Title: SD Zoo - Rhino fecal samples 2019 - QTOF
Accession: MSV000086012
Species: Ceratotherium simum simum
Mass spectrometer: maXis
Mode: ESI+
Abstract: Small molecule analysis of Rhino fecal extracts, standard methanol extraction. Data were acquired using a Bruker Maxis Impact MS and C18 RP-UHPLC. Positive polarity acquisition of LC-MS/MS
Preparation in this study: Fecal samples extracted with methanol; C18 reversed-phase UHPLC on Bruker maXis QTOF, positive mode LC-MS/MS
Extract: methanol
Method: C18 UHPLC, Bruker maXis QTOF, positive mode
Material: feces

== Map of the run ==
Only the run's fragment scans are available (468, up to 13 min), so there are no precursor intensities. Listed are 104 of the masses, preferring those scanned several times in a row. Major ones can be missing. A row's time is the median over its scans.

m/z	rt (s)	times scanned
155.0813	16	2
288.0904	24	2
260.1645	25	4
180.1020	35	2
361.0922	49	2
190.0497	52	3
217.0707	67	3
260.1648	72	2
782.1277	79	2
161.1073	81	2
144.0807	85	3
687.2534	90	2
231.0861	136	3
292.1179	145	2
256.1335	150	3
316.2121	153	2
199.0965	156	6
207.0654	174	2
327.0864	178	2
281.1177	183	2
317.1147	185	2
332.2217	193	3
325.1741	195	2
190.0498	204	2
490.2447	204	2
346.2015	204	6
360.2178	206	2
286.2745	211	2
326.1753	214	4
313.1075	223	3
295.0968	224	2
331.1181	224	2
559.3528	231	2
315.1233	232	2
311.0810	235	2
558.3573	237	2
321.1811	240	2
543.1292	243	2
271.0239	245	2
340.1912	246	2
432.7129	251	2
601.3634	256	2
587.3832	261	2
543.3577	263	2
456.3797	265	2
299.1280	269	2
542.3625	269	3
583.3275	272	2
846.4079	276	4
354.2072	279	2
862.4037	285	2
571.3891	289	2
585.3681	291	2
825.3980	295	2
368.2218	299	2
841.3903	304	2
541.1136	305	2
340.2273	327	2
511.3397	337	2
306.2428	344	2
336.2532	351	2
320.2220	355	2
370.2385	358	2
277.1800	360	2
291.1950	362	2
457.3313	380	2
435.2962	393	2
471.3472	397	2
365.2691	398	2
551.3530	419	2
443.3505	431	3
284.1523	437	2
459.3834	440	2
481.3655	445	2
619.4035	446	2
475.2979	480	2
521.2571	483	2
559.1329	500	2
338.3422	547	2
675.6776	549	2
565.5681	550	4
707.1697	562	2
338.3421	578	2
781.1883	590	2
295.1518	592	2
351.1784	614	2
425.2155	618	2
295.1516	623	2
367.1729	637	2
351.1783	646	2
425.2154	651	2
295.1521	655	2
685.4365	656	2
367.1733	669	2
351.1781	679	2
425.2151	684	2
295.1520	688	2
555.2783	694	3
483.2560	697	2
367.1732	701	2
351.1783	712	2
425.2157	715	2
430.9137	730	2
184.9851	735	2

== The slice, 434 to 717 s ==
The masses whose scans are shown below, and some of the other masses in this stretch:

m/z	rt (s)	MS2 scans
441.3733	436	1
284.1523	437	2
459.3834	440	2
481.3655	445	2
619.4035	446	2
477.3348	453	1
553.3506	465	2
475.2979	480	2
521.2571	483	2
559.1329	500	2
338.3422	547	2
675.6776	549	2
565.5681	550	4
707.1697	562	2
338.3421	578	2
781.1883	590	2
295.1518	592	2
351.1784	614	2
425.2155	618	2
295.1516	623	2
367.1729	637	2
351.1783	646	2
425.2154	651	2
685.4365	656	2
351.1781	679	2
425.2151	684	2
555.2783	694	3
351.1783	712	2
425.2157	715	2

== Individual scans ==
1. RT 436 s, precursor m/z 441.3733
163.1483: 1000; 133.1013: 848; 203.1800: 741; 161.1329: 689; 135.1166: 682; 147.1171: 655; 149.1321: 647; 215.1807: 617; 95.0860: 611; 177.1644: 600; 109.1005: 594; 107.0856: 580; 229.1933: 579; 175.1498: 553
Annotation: Assigned ions: 163.1483 C12H19+, 133.1013 C10H13+. Putatively Soyaspongenol C (C30H48O2, [M+H]+): C12CC=C3C4CC(C)(C)C=CC4(C)CCC3(C)C1(C)CCC1C(C)(CO)C(O)CCC12C. (Lipids and lipid-like molecules > Prenol lipids)

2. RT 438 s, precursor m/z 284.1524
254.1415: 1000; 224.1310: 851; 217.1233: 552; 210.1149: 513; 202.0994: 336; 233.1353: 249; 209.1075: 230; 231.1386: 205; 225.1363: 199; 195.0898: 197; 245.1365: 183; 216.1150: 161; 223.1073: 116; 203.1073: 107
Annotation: Neutral losses: CH2O to 254.1415, C2H4O2 to 224.1310.

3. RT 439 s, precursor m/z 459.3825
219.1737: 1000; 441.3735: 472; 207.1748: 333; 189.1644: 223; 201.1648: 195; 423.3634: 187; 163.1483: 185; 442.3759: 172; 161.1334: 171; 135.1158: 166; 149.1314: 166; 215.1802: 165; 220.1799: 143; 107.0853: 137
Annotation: Fragment formulas: 441.3735 C30H49O2+, 219.1737 C15H23O+. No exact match. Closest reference: 5beta-Cholestane-3alpha,7alpha,26-triol, CC(CO)CCCC(C)C1CCC2C3C(O)CC4CC(O)CCC4(C)C3CCC12C ([M+H-H2O]+ 403.3571), shifted by +56.0262 (+C3H4O). That gives C30H51O3+. The link is tentative.

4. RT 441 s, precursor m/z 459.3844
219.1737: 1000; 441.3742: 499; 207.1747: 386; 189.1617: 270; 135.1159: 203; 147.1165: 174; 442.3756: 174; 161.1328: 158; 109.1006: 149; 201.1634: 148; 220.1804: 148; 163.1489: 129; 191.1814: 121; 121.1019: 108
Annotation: Ion C30H51O3+, likely [M+H]+ of C30H50O3; structure open. Confidence 0.97. Likely class: Prenol lipids.

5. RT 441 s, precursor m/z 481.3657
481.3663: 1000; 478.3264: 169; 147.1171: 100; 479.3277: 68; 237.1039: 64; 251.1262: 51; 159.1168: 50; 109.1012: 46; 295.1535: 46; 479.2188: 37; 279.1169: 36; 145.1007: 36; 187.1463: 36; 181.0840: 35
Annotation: Elutes with scan 4, and the two masses fit one molecule, C30H50O3, as [M+H]+ there and [M+Na]+ here. So this ion is probably C30H50NaO3+.

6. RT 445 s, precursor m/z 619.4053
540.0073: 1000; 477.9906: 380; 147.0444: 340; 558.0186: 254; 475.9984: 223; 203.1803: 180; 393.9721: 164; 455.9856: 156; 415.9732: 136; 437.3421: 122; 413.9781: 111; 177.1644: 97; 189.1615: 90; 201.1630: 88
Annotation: Assigned ions: 203.1803 C15H23+, 177.1644 C13H21+, 147.0444 C9H7O2+. Ion formula probably C30H60NaO11+. Some main peaks are unassigned, so the spectrum may be mixed.

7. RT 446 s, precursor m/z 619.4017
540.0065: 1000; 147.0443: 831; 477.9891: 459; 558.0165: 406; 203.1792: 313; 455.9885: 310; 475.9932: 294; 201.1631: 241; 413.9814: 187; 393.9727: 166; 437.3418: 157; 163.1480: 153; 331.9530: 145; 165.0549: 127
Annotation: By mass alone: 163.1480 C12H19+.

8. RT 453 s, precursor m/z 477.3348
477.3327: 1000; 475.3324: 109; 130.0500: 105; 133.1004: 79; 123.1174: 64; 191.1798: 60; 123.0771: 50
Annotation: Ion formula probably C30H46NaO3+. This ion alone may not settle the call. Confidence 0.55.

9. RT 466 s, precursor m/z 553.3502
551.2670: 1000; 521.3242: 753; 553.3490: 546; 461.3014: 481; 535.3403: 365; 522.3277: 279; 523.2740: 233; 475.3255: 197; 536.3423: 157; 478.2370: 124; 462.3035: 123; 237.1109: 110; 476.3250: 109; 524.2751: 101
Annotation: Neutral losses: H2O to 535.3403, CH4O to 521.3242. Ion formula probably C32H50NaO6+.

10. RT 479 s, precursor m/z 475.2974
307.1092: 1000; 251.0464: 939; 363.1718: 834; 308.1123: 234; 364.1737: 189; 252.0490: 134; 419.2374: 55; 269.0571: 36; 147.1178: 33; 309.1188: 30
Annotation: Ion C28H44O4P+, likely [M+H]+ of C28H43O4P; structure open. Confidence 0.90. Likely class: Organic phosphoric acids and derivatives.

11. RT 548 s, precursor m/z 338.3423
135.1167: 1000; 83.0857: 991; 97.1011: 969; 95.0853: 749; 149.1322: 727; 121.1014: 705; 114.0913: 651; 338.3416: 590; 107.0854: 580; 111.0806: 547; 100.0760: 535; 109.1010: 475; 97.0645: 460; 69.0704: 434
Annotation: The ion is C22H44NO+. Confidence 1.00. Likely class: Fatty Acyls.

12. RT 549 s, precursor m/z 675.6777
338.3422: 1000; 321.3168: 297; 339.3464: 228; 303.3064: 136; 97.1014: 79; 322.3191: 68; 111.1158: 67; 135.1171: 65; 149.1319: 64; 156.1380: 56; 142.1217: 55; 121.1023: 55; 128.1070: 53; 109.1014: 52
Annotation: Fragments: 338.3422 C22H44NO+, 321.3168 C22H41O+. The ion is C44H87N2O2+. Confidence 0.99. Likely class: Fatty Acyls.

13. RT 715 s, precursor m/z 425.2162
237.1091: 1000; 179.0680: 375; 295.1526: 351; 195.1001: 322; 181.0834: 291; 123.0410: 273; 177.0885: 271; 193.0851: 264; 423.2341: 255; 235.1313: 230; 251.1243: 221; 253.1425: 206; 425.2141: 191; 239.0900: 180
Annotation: Ion C20H34NaO8+, likely [M+Na]+ of C20H34O8; structure open. Confidence 0.90.

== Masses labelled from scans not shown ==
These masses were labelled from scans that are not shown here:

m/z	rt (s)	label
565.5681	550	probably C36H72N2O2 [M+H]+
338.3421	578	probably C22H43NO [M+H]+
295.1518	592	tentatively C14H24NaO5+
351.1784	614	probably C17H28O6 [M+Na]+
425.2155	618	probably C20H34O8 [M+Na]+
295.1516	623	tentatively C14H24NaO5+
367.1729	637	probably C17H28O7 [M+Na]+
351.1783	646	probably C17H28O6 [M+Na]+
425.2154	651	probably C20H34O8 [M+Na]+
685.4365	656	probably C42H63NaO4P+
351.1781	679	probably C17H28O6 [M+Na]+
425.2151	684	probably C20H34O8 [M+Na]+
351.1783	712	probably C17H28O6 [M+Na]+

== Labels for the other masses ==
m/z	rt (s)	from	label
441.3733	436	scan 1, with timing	putatively Soyaspongenol C, C30H48O2 [M+H]+, though it may just be [M+H-H2O]+ of the molecule that gives 459.3834 (C30H50O3)
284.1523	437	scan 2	not assigned
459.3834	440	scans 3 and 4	probably C30H50O3 [M+H]+
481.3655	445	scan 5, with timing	probably [M+Na]+ of the molecule that gives 459.3834 (C30H50O3)
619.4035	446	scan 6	tentatively C30H60NaO11+ (the spectrum may be mixed)
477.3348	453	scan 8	tentatively C30H46NaO3+
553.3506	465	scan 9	tentatively C32H50NaO6+
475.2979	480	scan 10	probably C28H43O4P [M+H]+
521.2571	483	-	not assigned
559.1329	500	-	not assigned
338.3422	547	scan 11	C22H44NO+
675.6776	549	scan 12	C44H87N2O2+
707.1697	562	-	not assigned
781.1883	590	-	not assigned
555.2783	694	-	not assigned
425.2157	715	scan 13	probably C20H34O8 [M+Na]+

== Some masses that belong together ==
- At 440 s, 2 masses probably come from one molecule, C30H50O3: 459.3834 [M+H]+ and 481.3655 [M+Na]+.